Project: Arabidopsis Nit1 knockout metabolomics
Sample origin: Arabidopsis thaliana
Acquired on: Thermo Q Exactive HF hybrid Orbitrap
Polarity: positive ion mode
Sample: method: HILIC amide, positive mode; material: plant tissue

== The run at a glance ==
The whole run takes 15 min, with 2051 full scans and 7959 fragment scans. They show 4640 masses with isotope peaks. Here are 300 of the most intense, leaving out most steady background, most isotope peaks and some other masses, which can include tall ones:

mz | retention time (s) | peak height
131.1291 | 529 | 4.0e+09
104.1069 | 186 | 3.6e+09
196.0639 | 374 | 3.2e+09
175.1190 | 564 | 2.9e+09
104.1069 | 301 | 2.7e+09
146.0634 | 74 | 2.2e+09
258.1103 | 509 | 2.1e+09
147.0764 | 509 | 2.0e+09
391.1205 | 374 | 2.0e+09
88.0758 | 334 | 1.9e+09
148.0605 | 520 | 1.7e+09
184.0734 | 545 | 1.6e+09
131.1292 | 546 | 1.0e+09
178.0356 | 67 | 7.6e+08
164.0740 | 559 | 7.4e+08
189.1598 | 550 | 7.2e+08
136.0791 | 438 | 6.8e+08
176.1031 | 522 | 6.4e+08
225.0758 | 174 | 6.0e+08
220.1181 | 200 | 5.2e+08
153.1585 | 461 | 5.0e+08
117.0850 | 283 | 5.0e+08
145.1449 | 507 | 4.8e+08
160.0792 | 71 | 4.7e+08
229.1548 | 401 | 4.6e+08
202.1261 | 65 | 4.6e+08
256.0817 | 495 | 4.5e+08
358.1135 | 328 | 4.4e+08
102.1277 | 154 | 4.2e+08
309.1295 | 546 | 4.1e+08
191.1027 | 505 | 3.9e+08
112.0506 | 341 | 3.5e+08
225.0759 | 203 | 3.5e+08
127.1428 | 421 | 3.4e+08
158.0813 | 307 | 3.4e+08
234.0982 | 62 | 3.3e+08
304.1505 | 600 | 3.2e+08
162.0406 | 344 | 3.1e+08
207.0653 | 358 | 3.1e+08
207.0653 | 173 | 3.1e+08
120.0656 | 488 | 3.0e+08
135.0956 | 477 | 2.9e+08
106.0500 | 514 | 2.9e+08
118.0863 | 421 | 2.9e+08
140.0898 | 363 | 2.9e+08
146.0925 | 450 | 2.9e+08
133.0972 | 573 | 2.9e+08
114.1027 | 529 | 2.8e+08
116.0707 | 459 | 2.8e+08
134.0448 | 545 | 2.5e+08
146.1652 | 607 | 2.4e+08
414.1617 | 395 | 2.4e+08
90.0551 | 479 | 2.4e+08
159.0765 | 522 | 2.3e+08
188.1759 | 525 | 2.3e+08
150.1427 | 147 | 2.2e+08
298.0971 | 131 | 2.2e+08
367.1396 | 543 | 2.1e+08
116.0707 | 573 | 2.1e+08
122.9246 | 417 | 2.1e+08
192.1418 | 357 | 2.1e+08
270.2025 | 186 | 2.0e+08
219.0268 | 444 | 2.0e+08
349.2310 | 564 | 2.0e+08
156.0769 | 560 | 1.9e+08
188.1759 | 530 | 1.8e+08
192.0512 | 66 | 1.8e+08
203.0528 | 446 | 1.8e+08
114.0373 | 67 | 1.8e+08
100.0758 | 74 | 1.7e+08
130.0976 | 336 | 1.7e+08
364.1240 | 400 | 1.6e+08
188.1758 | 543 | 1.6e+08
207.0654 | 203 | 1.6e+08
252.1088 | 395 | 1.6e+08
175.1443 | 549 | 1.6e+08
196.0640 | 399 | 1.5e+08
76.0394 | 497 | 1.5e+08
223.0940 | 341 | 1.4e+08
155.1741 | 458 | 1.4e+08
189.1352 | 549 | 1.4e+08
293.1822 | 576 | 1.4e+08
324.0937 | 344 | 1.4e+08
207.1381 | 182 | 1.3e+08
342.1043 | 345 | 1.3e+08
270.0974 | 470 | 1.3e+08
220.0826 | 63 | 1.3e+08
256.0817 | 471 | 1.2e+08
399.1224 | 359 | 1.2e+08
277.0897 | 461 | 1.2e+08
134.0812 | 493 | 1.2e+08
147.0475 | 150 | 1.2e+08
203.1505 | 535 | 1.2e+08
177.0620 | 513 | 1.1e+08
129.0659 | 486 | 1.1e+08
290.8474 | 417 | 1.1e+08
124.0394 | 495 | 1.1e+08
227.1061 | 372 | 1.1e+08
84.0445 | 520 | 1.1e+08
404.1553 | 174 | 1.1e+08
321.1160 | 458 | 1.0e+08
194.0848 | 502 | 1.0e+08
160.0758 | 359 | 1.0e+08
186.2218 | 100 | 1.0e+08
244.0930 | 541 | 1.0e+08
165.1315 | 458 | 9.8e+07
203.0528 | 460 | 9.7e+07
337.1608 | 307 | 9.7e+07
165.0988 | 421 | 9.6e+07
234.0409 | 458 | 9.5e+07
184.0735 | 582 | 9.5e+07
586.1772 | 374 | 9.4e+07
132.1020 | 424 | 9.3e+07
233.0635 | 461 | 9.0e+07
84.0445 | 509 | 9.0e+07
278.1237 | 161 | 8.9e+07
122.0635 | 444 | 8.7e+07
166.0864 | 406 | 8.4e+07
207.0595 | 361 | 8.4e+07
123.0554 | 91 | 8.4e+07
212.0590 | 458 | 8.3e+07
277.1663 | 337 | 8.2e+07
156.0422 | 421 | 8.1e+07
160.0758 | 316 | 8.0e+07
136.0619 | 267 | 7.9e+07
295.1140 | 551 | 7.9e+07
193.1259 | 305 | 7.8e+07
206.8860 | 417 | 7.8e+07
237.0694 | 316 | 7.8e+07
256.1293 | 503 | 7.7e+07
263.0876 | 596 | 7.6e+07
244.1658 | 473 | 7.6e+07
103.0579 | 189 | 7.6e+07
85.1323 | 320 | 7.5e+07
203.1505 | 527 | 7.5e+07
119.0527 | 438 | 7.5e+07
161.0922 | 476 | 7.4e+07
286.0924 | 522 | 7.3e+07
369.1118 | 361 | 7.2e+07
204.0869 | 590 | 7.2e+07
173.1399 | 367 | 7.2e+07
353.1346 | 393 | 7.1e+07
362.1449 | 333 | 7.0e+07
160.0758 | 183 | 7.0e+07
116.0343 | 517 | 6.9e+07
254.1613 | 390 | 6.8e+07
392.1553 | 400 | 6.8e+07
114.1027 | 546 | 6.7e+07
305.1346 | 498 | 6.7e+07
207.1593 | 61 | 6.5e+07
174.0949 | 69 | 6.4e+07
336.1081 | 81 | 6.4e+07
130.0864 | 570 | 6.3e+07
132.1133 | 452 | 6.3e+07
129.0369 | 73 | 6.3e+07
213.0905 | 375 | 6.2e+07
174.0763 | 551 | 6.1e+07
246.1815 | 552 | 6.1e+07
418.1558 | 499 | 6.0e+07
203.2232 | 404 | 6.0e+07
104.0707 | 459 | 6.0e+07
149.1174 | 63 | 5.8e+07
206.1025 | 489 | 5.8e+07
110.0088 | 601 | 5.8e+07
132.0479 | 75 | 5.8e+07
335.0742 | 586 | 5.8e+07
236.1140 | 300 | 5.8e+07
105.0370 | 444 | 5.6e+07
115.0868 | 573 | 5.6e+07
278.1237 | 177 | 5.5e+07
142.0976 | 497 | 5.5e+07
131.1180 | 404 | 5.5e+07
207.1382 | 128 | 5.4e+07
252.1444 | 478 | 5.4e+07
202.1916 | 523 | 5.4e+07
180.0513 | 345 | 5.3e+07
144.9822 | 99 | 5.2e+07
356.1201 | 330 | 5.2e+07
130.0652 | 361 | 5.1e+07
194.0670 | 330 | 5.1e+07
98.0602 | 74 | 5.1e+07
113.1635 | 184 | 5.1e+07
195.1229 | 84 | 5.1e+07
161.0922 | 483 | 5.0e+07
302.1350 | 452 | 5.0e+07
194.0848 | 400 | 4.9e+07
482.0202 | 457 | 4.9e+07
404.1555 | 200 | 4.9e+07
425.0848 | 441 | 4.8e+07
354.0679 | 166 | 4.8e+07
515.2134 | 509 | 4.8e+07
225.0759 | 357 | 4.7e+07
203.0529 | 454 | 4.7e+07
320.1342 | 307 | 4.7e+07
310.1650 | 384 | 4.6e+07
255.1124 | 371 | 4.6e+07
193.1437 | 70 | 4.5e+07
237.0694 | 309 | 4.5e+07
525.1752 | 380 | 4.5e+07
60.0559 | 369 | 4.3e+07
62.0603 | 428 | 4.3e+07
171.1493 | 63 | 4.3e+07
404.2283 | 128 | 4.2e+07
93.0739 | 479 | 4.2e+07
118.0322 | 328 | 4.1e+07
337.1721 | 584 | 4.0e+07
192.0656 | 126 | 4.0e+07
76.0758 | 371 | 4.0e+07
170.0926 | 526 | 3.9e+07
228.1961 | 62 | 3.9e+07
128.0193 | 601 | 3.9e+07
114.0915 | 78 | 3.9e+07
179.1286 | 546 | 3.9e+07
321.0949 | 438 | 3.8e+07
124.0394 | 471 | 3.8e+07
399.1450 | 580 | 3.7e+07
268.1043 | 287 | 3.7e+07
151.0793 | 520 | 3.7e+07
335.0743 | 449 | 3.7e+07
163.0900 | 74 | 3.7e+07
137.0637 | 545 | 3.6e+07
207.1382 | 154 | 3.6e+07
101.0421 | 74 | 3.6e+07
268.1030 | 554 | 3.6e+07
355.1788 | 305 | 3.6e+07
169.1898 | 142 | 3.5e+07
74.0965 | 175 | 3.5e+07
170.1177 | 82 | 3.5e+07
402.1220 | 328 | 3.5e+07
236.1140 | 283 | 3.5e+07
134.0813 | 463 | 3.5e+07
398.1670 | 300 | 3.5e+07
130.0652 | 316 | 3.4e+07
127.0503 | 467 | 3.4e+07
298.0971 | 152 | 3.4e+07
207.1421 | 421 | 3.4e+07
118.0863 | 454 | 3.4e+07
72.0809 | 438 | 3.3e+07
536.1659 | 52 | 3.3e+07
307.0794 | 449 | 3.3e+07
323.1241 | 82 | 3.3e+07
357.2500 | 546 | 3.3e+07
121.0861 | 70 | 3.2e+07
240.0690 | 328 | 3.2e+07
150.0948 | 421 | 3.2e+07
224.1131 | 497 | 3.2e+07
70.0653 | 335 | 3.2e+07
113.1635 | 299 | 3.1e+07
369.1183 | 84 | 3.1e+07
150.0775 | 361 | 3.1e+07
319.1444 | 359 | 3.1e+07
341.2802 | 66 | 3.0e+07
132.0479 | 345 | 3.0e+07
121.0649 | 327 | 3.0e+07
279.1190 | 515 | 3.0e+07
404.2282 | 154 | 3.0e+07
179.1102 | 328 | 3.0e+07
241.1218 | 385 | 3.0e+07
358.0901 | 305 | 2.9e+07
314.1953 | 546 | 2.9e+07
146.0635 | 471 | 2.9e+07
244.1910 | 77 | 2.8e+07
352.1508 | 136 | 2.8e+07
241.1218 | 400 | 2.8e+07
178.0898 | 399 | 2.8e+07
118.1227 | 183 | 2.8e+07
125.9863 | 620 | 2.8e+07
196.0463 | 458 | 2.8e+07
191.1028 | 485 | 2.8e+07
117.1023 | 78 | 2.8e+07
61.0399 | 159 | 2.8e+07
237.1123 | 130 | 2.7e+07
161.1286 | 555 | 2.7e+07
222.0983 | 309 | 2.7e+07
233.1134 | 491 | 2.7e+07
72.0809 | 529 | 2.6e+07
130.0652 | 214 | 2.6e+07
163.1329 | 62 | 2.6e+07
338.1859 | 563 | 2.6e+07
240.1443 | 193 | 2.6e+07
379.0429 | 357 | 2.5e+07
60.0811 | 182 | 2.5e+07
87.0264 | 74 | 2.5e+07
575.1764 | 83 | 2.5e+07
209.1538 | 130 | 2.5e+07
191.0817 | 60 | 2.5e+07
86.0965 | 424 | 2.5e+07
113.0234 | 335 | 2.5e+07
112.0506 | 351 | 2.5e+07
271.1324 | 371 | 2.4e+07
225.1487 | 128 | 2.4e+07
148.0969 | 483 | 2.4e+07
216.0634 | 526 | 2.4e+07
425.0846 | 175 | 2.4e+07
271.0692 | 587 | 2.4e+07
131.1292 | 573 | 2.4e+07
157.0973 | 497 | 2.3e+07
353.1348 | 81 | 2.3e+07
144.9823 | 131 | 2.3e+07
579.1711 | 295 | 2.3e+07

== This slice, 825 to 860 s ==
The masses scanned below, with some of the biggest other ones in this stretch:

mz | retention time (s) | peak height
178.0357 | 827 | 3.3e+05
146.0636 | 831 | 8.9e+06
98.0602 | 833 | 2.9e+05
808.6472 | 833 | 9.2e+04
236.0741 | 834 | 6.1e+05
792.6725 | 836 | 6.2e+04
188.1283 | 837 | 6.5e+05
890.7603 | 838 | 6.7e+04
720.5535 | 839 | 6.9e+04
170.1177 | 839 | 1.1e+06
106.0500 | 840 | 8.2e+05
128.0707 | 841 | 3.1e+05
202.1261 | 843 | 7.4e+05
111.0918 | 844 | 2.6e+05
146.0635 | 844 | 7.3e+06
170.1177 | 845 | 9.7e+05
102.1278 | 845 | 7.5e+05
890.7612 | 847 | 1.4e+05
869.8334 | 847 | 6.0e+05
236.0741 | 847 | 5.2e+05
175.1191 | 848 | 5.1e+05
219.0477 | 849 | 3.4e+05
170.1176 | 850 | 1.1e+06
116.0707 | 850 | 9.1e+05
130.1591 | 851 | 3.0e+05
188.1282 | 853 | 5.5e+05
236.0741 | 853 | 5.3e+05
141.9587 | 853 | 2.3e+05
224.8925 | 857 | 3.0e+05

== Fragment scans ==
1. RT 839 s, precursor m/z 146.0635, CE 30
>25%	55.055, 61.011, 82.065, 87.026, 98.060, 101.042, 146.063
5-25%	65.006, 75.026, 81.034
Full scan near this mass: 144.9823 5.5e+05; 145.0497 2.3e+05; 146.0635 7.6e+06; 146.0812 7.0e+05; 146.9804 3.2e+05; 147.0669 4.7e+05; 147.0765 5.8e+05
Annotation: The ion is C6H12NOS+. Estimated probability 1.00. Class: Sulfoxides.
Assigned peaks: m/z 146.063 C6H12NOS+ (precursor) | m/z 101.042 C5H9S+ | m/z 98.060 C5H8NO+ | m/z 87.026 C4H7S+ | m/z 82.065 C5H8N+ | m/z 81.034 C5H5O+ | m/z 75.026 C3H7S+ | m/z 65.006 CH5OS+ | m/z 61.011 C2H5S+ | m/z 55.055 C4H7+

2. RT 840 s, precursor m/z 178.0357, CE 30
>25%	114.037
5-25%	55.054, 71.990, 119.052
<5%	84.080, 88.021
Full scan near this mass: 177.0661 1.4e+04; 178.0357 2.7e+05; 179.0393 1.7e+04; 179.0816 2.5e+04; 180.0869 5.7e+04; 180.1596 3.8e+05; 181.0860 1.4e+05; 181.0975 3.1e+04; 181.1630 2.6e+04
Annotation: sulforaphane, C[S+]([O-])CCCCN=C=S or a close isomer (C6H11NOS2, [M+H]+). Estimated probability 0.96. Class: Sulfoxides.
Possible structures for C6H11NOS2 [M+H]+ (probability): sulforaphane, C[S+]([O-])CCCCN=C=S (0.47) | none of these (0.53)
Assigned peaks: m/z 119.052 C5H11OS+ | m/z 114.037 C5H8NS+ | m/z 71.990 C2H2NS+ | m/z 55.054 C4H7+

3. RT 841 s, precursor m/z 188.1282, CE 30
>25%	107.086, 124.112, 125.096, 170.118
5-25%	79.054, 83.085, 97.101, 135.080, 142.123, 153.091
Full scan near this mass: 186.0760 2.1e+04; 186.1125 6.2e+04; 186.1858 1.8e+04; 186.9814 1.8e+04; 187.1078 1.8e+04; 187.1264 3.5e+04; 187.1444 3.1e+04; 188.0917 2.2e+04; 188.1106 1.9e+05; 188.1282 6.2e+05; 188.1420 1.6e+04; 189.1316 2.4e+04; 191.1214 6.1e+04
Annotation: Level 3: related to the [M+H]+ ion of Azelaic acid, O=C(O)CCCCCCCC(=O)O, with +HN -O (-0.9840 Da). Formula C9H17NO3, [M+H]+. The formula is firmer than the structure.
Assigned peaks: m/z 170.118 C9H16NO2+ | m/z 153.091 C9H13O2+ | m/z 142.123 C8H16NO+ | m/z 135.080 C9H11O+ | m/z 125.096 C8H13O+ | m/z 124.112 C8H14N+ | m/z 107.086 C8H11+ | m/z 97.101 C7H13+ | m/z 83.085 C6H11+ | m/z 79.054 C6H7+

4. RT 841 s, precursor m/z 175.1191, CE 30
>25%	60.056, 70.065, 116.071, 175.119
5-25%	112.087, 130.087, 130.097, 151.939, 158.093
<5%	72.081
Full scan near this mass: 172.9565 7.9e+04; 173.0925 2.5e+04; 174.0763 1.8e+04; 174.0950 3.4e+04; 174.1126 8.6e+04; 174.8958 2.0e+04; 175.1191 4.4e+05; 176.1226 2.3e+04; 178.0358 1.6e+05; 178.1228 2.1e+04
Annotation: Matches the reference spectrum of Arginine. Formula C6H14N4O2, ion [M+H]+, structure NC(N)=NCCCC(N)C(=O)O. (Organic acids and derivatives / Carboxylic acids and derivatives).
Assigned peaks: m/z 175.119 C6H15N4O2+ (precursor) | m/z 158.093 C6H12N3O2+ | m/z 130.097 C5H12N3O+ | m/z 116.071 C5H10NO2+ from *CCCC(N)C(=O)O | m/z 112.087 C5H10N3+ | m/z 72.081 C4H10N+ | m/z 70.065 C4H8N+

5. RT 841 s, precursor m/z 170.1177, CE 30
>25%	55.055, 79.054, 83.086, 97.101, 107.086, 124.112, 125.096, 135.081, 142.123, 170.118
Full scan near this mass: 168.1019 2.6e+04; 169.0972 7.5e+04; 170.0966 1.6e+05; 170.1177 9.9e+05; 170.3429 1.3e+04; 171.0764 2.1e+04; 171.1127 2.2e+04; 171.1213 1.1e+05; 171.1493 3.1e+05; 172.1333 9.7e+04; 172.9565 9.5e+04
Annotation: The ion is C9H16NO2+. Estimated probability 1.00.
Assigned peaks: m/z 170.118 C9H16NO2+ (precursor) | m/z 142.123 C8H16NO+ | m/z 135.081 C9H11O+ | m/z 125.096 C8H13O+ | m/z 124.112 C8H14N+ | m/z 107.086 C8H11+ | m/z 97.101 C7H13+ | m/z 83.086 C6H11+ | m/z 79.054 C6H7+ | m/z 55.055 C4H7+

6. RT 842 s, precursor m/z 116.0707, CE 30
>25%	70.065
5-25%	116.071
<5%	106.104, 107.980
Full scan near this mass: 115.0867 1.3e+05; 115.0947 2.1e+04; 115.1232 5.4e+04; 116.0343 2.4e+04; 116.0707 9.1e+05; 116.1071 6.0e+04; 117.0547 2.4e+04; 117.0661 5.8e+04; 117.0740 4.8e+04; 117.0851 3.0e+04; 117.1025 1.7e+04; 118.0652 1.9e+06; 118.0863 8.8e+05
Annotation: The ion is C5H10NO2+. Estimated probability 1.00. Class: Carboxylic acids and derivatives. May be an in-source fragment.
Assigned peaks: m/z 116.071 C5H10NO2+ (precursor) | m/z 70.065 C4H8N+

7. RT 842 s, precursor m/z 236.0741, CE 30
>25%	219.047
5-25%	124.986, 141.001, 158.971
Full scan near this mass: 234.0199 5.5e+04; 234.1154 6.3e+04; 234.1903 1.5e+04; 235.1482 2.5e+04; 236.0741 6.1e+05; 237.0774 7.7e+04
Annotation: The ion is C12H14NO2S+. Estimated probability 0.92.
Assigned peaks: m/z 219.047 C12H11O2S+ | m/z 141.001 C6H5O2S+

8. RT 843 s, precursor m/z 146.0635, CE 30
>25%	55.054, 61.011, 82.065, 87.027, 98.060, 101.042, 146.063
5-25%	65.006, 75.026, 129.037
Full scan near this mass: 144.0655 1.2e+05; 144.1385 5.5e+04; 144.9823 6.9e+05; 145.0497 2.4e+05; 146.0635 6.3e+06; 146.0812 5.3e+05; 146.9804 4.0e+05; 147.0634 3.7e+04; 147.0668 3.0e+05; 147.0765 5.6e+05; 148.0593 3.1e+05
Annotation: The ion is C6H12NOS+. Estimated probability 1.00. Class: Sulfoxides.
Assigned peaks: m/z 146.063 C6H12NOS+ (precursor) | m/z 129.037 C6H9OS+ | m/z 101.042 C5H9S+ | m/z 98.060 C5H8NO+ | m/z 87.027 C4H7S+ | m/z 82.065 C5H8N+ | m/z 75.026 C3H7S+ | m/z 65.006 CH5OS+ | m/z 61.011 C2H5S+ | m/z 55.054 C4H7+

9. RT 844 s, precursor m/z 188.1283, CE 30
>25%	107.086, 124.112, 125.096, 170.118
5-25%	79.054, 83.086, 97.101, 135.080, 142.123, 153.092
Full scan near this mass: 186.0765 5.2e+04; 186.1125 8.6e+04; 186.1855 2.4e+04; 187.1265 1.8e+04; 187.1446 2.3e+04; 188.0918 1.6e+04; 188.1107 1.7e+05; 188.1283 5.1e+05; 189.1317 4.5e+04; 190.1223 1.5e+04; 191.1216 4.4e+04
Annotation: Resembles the [M+H]+ spectrum of Azelaic acid (O=C(O)CCCCCCCC(=O)O, m/z 189.1121); the precursor differs by +HN -O. That gives C9H17NO3 ([M+H]+). The link is tentative.
Assigned peaks: m/z 170.118 C9H16NO2+ | m/z 153.092 C9H13O2+ | m/z 142.123 C8H16NO+ | m/z 135.080 C9H11O+ | m/z 125.096 C8H13O+ | m/z 124.112 C8H14N+ | m/z 107.086 C8H11+ | m/z 97.101 C7H13+ | m/z 83.086 C6H11+ | m/z 79.054 C6H7+

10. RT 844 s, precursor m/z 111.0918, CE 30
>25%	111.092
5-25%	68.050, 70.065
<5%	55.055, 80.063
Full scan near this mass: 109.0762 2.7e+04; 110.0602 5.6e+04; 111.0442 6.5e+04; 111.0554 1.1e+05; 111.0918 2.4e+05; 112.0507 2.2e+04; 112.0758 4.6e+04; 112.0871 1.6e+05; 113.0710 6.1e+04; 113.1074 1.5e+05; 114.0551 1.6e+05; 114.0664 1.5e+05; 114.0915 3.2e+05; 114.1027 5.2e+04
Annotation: The ion is C6H11N2+. Estimated probability 1.00.
Assigned peaks: m/z 111.092 C6H11N2+ (precursor) | m/z 70.065 C4H8N+ | m/z 68.050 C4H6N+ | m/z 55.055 C4H7+

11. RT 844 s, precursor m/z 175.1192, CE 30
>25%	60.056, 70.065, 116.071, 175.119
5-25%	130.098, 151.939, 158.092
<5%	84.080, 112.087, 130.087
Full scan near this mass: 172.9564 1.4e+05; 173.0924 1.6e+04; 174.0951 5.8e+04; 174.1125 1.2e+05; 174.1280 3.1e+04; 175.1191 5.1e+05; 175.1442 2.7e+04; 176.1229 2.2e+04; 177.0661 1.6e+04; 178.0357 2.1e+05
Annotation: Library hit: Arginine; C6H14N4O2; [M+H]+; NC(N)=NCCCC(N)C(=O)O. Compound class: Carboxylic acids and derivatives.
Assigned peaks: m/z 175.119 C6H15N4O2+ (precursor) | m/z 158.092 C6H12N3O2+ | m/z 130.098 C5H12N3O+ | m/z 116.071 C5H10NO2+ from *CCCC(N)C(=O)O | m/z 112.087 C5H10N3+ | m/z 70.065 C4H8N+

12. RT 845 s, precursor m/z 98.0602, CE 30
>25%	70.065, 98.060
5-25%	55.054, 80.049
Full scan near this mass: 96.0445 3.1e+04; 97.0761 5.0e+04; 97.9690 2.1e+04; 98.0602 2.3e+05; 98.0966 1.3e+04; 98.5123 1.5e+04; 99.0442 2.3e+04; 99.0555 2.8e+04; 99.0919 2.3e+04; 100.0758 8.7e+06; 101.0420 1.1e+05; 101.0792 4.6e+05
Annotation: The ion is C5H8NO+. May be an in-source fragment. Estimated probability 1.00.
Assigned peaks: m/z 98.060 C5H8NO+ (precursor) | m/z 80.049 C5H6N+ | m/z 70.065 C4H8N+ | m/z 55.054 C4H7+

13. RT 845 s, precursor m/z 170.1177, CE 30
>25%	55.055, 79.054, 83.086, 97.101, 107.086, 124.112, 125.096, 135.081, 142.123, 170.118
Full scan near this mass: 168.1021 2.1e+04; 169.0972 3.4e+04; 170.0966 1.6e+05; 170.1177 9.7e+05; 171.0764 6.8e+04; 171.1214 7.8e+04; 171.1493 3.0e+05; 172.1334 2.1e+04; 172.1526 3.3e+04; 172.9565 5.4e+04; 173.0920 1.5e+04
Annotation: The ion is C9H16NO2+. Estimated probability 1.00.
Assigned peaks: m/z 170.118 C9H16NO2+ (precursor) | m/z 142.123 C8H16NO+ | m/z 135.081 C9H11O+ | m/z 125.096 C8H13O+ | m/z 124.112 C8H14N+ | m/z 107.086 C8H11+ | m/z 97.101 C7H13+ | m/z 83.086 C6H11+ | m/z 79.054 C6H7+ | m/z 55.055 C4H7+

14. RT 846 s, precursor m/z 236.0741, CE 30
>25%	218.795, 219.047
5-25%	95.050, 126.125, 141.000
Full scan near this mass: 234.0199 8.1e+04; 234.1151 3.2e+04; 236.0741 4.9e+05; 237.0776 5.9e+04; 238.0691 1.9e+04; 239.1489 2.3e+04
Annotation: The ion is C12H14NO2S+. Estimated probability 0.98.
Assigned peaks: m/z 219.047 C12H11O2S+ | m/z 141.000 C6H5O2S+ | m/z 95.050 C6H7O+

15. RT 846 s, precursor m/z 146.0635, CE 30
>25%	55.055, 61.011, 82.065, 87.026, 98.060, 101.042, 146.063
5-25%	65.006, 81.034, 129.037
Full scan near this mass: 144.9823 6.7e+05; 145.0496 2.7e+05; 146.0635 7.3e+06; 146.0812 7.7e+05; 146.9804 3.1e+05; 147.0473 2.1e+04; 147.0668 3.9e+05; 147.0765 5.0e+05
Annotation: The ion is C6H12NOS+. Estimated probability 1.00. Class: Sulfoxides.
Assigned peaks: m/z 146.063 C6H12NOS+ (precursor) | m/z 129.037 C6H9OS+ | m/z 101.042 C5H9S+ | m/z 98.060 C5H8NO+ | m/z 87.026 C4H7S+ | m/z 82.065 C5H8N+ | m/z 81.034 C5H5O+ | m/z 65.006 CH5OS+ | m/z 61.011 C2H5S+ | m/z 55.055 C4H7+

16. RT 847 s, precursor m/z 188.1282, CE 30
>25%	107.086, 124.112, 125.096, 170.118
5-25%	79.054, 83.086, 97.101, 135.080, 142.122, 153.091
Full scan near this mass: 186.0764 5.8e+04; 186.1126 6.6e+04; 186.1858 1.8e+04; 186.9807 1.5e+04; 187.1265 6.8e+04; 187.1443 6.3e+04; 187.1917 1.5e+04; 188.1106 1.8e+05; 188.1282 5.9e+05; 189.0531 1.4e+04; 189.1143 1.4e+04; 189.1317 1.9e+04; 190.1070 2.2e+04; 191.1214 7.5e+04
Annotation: Ion C9H18NO3+, likely [M+H]+ of C9H17NO3; structure open. Estimated probability 0.98. Class: Fatty Acyls.
Possible structures for C9H17NO3 [M+H]+ (probability): 9-amino-9-oxononanoic acid, NC(=O)CCCCCCCC(=O)O (0.32) | 8-amino-7-oxononanoic acid, CC(N)C(=O)CCCCCC(=O)O (0.07) | 8-amino-2-methyl-8-oxooctanoic acid, CC(CCCCCC(N)=O)C(=O)O (0.05) | none of these (0.56)
Assigned peaks: m/z 170.118 C9H16NO2+ | m/z 153.091 C9H13O2+ | m/z 142.122 C8H16NO+ | m/z 135.080 C9H11O+ | m/z 125.096 C8H13O+ | m/z 124.112 C8H14N+ | m/z 107.086 C8H11+ | m/z 97.101 C7H13+ | m/z 83.086 C6H11+ | m/z 79.054 C6H7+

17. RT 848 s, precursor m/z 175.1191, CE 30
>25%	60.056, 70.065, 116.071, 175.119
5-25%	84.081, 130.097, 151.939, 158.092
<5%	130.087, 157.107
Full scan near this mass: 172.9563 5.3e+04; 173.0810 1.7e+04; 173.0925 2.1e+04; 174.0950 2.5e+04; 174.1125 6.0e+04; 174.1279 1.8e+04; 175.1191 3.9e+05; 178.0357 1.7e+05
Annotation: [M+H]+ of Arginine (C6H14N4O2); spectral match. NC(N)=NCCCC(N)C(=O)O. Class: Carboxylic acids and derivatives.
Assigned peaks: m/z 175.119 C6H15N4O2+ (precursor) | m/z 158.092 C6H12N3O2+ | m/z 130.097 C5H12N3O+ | m/z 116.071 C5H10NO2+ from *CCCC(N)C(=O)O | m/z 70.065 C4H8N+

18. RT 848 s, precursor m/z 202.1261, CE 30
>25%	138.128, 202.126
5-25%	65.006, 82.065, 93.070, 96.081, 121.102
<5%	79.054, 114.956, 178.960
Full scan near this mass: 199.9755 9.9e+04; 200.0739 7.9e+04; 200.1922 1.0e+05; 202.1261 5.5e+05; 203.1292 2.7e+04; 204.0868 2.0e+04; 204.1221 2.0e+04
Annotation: Tentative: 9-methanesulfinylnonanenitrile (C10H19NOS, [M+H]+), C(CCCCCC#N)CCS(C)=O, or a close isomer. Belongs to Organosulfur compounds > Sulfoxides.
Assigned peaks: m/z 202.126 C10H20NOS+ (precursor) | m/z 138.128 C9H16N+ | m/z 121.102 C9H13+ | m/z 96.081 C6H10N+ | m/z 93.070 C7H9+ | m/z 82.065 C5H8N+ | m/z 79.054 C6H7+

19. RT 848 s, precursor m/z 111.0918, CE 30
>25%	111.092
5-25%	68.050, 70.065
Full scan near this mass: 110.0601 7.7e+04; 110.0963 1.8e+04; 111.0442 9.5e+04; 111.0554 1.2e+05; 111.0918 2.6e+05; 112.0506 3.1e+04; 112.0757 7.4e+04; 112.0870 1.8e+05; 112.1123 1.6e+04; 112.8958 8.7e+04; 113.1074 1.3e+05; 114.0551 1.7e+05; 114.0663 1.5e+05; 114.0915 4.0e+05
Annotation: The ion is C6H11N2+. Estimated probability 1.00.
Assigned peaks: m/z 111.092 C6H11N2+ (precursor) | m/z 70.065 C4H8N+ | m/z 68.050 C4H6N+

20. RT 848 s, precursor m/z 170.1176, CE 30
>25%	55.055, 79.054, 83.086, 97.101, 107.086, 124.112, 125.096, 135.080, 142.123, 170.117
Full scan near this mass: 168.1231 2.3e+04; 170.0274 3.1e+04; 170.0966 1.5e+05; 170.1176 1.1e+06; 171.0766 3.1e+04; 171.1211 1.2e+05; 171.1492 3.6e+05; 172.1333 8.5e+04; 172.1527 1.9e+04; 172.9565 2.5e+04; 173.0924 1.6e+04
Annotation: The ion is C9H16NO2+. Estimated probability 1.00.
Assigned peaks: m/z 170.117 C9H16NO2+ (precursor) | m/z 142.123 C8H16NO+ | m/z 135.080 C9H11O+ | m/z 125.096 C8H13O+ | m/z 124.112 C8H14N+ | m/z 107.086 C8H11+ | m/z 97.101 C7H13+ | m/z 83.086 C6H11+ | m/z 79.054 C6H7+ | m/z 55.055 C4H7+

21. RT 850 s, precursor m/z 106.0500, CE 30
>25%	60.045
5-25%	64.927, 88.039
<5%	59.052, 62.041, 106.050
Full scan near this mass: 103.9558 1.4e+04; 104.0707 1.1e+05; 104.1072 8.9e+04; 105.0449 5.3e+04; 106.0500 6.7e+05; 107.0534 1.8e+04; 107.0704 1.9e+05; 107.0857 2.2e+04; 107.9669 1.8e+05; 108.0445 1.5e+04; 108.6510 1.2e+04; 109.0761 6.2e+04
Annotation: The ion is C3H8NO3+. Estimated probability 1.00. Class: Carboxylic acids and derivatives.
Assigned peaks: m/z 106.050 C3H8NO3+ (precursor) | m/z 88.039 C3H6NO2+ | m/z 60.045 C2H6NO+

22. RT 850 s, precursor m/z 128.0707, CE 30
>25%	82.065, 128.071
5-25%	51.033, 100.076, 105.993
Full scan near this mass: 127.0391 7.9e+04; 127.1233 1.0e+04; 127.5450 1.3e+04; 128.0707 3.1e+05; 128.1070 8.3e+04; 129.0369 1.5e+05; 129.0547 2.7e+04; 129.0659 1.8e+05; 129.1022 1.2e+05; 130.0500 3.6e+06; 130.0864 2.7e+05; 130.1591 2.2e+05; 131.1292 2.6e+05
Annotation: The ion is C6H10NO2+. Estimated probability 0.99. Class: Carboxylic acids and derivatives.
Possible structures (probability): 5-methylidenepyrrolidine-2-carboxylic acid, C=C1CCC(C(=O)O)N1 as [M+H]+ (0.06) | O=C(O)C1CC(O)CCN1 as [M+H-H2O]+ (0.03) | 5-methyl-2,3-dihydro-1H-pyrrole-2-carboxylic acid, CC1=CCC(C(=O)O)N1 as [M+H]+ (0.03) | none of these (0.88)
Assigned peaks: m/z 128.071 C6H10NO2+ (precursor) | m/z 100.076 C5H10NO+ | m/z 82.065 C5H8N+

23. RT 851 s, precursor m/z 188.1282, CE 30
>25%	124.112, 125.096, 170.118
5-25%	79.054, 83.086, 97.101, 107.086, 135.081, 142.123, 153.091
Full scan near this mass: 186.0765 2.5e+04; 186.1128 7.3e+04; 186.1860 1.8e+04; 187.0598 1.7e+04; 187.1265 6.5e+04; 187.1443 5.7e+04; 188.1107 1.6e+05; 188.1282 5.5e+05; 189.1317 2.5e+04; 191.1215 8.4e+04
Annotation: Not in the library, but it fragments like Azelaic acid (O=C(O)CCCCCCCC(=O)O) offset by -0.9840 = +HN -O. So [M+H]+ of C9H17NO3. The scaffold is a hypothesis.
Assigned peaks: m/z 170.118 C9H16NO2+ | m/z 153.091 C9H13O2+ | m/z 142.123 C8H16NO+ | m/z 135.081 C9H11O+ | m/z 125.096 C8H13O+ | m/z 124.112 C8H14N+ | m/z 107.086 C8H11+ | m/z 97.101 C7H13+ | m/z 83.086 C6H11+ | m/z 79.054 C6H7+

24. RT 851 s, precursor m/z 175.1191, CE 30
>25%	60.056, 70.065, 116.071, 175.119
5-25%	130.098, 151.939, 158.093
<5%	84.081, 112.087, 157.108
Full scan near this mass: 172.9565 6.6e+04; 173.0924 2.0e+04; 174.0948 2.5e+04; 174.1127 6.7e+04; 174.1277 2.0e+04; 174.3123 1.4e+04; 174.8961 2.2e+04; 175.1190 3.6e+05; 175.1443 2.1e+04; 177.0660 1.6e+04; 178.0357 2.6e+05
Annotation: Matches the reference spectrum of Arginine. Formula C6H14N4O2, ion [M+H]+, structure C(CCC(N)C(=O)O)N=C(N)N. Compound class: Organic acids and derivatives > Carboxylic acids and derivatives.
Assigned peaks: m/z 175.119 C6H15N4O2+ (precursor) | m/z 158.093 C6H12N3O2+ | m/z 157.108 C6H13N4O+ | m/z 130.098 C5H12N3O+ | m/z 116.071 C5H10NO2+ from *CCCC(N)C(=O)O | m/z 112.087 C5H10N3+ | m/z 70.065 C4H8N+

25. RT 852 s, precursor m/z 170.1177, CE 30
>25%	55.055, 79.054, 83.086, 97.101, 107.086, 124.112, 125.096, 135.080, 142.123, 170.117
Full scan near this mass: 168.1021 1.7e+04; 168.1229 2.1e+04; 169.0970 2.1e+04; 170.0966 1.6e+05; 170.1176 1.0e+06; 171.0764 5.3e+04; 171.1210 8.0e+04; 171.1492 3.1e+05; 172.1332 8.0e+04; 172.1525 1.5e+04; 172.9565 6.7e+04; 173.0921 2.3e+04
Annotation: The ion is C9H16NO2+. Estimated probability 1.00.
Assigned peaks: m/z 170.117 C9H16NO2+ (precursor) | m/z 142.123 C8H16NO+ | m/z 135.080 C9H11O+ | m/z 125.096 C8H13O+ | m/z 124.112 C8H14N+ | m/z 107.086 C8H11+ | m/z 97.101 C7H13+ | m/z 83.086 C6H11+ | m/z 79.054 C6H7+ | m/z 55.055 C4H7+

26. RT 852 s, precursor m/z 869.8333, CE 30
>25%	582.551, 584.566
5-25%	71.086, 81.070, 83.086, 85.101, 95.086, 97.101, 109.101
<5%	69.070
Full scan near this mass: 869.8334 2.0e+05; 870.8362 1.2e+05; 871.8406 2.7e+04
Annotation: Low-mass fragments fit 109.101 C8H13+, 97.101 C7H13+, 95.086 C7H11+, 85.101 C6H13+, 83.086 C6H11+, 81.070 C6H9+, 71.086 C5H11+. No confident formula. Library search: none.

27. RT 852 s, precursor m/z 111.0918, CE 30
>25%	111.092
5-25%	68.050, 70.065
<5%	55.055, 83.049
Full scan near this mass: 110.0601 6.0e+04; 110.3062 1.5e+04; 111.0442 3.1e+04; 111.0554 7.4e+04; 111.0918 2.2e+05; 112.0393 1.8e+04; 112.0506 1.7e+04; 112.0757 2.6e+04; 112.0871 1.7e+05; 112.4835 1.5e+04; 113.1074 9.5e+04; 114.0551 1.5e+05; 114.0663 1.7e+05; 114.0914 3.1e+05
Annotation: The ion is C6H11N2+. Estimated probability 1.00.
Assigned peaks: m/z 111.092 C6H11N2+ (precursor) | m/z 70.065 C4H8N+ | m/z 68.050 C4H6N+ | m/z 55.055 C4H7+

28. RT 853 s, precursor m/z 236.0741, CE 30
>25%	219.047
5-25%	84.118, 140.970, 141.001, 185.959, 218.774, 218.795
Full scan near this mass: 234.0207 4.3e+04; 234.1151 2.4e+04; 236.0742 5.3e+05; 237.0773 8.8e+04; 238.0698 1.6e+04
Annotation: The ion is C12H14NO2S+. Estimated probability 0.97.
Assigned peaks: m/z 219.047 C12H11O2S+ | m/z 141.001 C6H5O2S+

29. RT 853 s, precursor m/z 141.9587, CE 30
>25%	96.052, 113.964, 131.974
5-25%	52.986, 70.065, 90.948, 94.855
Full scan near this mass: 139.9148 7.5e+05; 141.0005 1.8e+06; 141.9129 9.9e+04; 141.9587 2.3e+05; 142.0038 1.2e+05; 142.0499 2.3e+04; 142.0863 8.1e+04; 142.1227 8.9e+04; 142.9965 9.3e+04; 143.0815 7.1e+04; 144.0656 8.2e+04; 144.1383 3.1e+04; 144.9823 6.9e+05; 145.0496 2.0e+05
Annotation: Reads as inorganic or metal-containing ion. Estimated probability 0.80. The spectrum may be mixed.

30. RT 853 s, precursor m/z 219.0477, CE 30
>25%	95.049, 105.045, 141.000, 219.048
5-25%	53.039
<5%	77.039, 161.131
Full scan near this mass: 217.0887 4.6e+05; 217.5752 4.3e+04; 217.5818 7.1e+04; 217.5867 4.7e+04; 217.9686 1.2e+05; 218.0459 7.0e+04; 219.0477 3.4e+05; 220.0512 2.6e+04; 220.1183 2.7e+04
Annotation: [M+H]+ of C12H10O2S, probably Diphenylsulfone, O=S(=O)(c1ccccc1)c1ccccc1. Estimated probability 0.90. Class: Benzene and substituted derivatives.
Possible structures for C12H10O2S [M+H]+ (probability): Diphenylsulfone, O=S(=O)(c1ccccc1)c1ccccc1 (0.90) | none of these (0.10)
Assigned peaks: m/z 219.048 C12H11O2S+ (precursor) | m/z 141.000 C6H5O2S+ from *S(=O)(=O)c1ccccc1 | m/z 95.049 C6H7O+ | m/z 53.039 C4H5+

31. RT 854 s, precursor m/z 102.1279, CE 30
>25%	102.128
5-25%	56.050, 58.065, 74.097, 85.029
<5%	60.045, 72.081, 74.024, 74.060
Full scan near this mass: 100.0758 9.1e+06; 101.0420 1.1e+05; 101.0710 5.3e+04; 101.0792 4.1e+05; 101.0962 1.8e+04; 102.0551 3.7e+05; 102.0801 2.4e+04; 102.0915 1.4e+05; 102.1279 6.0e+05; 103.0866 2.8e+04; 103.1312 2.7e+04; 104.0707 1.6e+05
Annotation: [M+H]+ of C6H15N, probably Triethylamine, CCN(CC)CC. Estimated probability 0.73. Class: Organonitrogen compounds.
Possible structures for C6H15N [M+H]+ (probability): Triethylamine, CCN(CC)CC (0.73) | none of these (0.27)
Assigned peaks: m/z 102.128 C6H16N+ (precursor) | m/z 74.097 C4H12N+ | m/z 72.081 C4H10N+ | m/z 58.065 C3H8N+

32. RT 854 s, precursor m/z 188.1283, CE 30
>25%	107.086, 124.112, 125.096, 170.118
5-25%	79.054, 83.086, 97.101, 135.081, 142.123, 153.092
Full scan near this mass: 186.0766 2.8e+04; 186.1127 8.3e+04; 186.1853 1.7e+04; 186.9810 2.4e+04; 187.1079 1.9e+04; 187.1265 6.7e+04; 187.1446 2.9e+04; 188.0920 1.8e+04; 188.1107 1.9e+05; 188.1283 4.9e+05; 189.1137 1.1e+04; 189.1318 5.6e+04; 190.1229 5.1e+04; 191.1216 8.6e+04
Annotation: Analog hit: Azelaic acid | O=C(O)CCCCCCCC(=O)O | [M+H]+ | delta -0.9840 | +HN -O. Ion C9H18NO3+, neutral C9H17NO3. The scaffold is a hypothesis.
Assigned peaks: m/z 170.118 C9H16NO2+ | m/z 153.092 C9H13O2+ | m/z 142.123 C8H16NO+ | m/z 135.081 C9H11O+ | m/z 125.096 C8H13O+ | m/z 124.112 C8H14N+ | m/z 107.086 C8H11+ | m/z 97.101 C7H13+ | m/z 83.086 C6H11+ | m/z 79.054 C6H7+

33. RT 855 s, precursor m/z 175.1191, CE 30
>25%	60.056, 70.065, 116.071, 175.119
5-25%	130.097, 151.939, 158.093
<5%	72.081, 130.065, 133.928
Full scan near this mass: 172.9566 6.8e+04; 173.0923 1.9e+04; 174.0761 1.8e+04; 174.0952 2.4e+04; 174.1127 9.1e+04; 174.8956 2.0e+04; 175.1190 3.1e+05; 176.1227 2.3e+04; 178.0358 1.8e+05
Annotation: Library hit: Arginine; C6H14N4O2; [M+H]+; NC(N)=NCCCC(N)C(=O)O. Class: Organic acids and derivatives / Carboxylic acids and derivatives.
Assigned peaks: m/z 175.119 C6H15N4O2+ (precursor) | m/z 158.093 C6H12N3O2+ | m/z 130.097 C5H12N3O+ | m/z 116.071 C5H10NO2+ from *CCCC(N)C(=O)O | m/z 72.081 C4H10N+ | m/z 70.065 C4H8N+

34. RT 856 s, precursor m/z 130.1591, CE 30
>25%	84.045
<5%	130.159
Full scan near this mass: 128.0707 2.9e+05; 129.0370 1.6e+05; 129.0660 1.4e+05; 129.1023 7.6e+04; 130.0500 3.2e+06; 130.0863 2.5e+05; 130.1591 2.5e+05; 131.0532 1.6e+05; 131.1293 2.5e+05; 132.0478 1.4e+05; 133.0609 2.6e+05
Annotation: Best ion formula, uncertain: C8H20N+. Some main peaks are unassigned, so the spectrum may be mixed. The spectrum may be mixed.

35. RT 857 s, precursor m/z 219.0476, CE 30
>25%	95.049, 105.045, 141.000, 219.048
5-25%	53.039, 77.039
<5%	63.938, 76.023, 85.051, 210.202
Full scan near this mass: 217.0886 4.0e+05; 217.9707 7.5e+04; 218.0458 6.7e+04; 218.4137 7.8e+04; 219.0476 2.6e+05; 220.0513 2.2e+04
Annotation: [M+H]+ of C12H10O2S, probably Diphenylsulfone, O=S(=O)(c1ccccc1)c1ccccc1. Estimated probability 0.90. Class: Benzene and substituted derivatives.
Possible structures for C12H10O2S [M+H]+ (probability): Diphenylsulfone, O=S(=O)(c1ccccc1)c1ccccc1 (0.90) | none of these (0.10)
Assigned peaks: m/z 219.048 C12H11O2S+ (precursor) | m/z 141.000 C6H5O2S+ from *S(=O)(=O)c1ccccc1 | m/z 95.049 C6H7O+ | m/z 77.039 C6H5+ phenyl | m/z 53.039 C4H5+

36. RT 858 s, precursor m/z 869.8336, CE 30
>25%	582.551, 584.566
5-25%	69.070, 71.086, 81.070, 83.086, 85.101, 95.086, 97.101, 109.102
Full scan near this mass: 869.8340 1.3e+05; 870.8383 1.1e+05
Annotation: Low-mass fragments fit 109.102 C8H13+, 97.101 C7H13+, 95.086 C7H11+, 85.101 C6H13+, 83.086 C6H11+, 81.070 C6H9+, 71.086 C5H11+, 69.070 C5H9+. No confident formula. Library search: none.

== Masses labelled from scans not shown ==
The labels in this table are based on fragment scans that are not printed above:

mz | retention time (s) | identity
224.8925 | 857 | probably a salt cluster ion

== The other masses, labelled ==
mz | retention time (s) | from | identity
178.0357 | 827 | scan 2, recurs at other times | sulforaphane or an isomer, C6H11NOS2 [M+H]+ (perhaps background, or a peak's tail)
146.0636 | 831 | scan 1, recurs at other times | C6H12NOS+ (perhaps background, or a peak's tail)
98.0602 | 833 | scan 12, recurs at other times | C5H8NO+ (perhaps background, or a peak's tail)
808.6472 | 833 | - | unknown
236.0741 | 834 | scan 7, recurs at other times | C12H14NO2S+ (perhaps background, or a peak's tail)
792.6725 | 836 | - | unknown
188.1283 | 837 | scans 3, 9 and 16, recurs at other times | probably C9H17NO3 [M+H]+ (perhaps background, or a peak's tail)
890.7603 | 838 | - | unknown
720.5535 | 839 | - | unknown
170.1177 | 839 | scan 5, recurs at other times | C9H16NO2+ (perhaps background, or a peak's tail)
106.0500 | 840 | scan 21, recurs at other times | C3H8NO3+ (perhaps background, or a peak's tail)
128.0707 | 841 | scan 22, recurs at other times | C6H10NO2+ (perhaps background, or a peak's tail)
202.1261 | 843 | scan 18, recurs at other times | tentatively 9-methanesulfinylnonanenitrile or an isomer, C10H19NOS [M+H]+ (perhaps background, or a peak's tail)
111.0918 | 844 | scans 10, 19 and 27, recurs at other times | C6H11N2+ (perhaps background, or a peak's tail)
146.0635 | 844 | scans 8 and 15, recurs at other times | C6H12NOS+ (perhaps background, or a peak's tail)
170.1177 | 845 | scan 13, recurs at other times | C9H16NO2+ (perhaps background, or a peak's tail)
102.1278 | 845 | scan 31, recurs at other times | likely Triethylamine, C6H15N [M+H]+, usually a lab contaminant (perhaps background, or a peak's tail)
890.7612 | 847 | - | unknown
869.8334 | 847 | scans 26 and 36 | unknown
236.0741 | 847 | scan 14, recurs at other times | C12H14NO2S+ (perhaps background, or a peak's tail)
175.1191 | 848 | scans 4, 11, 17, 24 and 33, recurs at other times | putatively Arginine, C6H14N4O2 [M+H]+ (perhaps background, or a peak's tail)
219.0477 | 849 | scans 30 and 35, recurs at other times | likely Diphenylsulfone, C12H10O2S [M+H]+, usually a lab contaminant (perhaps background, or a peak's tail)
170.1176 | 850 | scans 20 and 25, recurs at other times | C9H16NO2+ (perhaps background, or a peak's tail)
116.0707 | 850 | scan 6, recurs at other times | C5H10NO2+ (perhaps background, or a peak's tail)
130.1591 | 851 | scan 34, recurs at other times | tentatively C8H20N+ (the spectrum may be mixed) (perhaps background, or a peak's tail)
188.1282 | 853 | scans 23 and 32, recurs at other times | probably C9H17NO3 [M+H]+ (perhaps background, or a peak's tail)
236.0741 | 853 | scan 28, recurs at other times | C12H14NO2S+ (perhaps background, or a peak's tail)
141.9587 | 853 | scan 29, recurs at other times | probably an inorganic or metal-containing ion (perhaps background, or a peak's tail)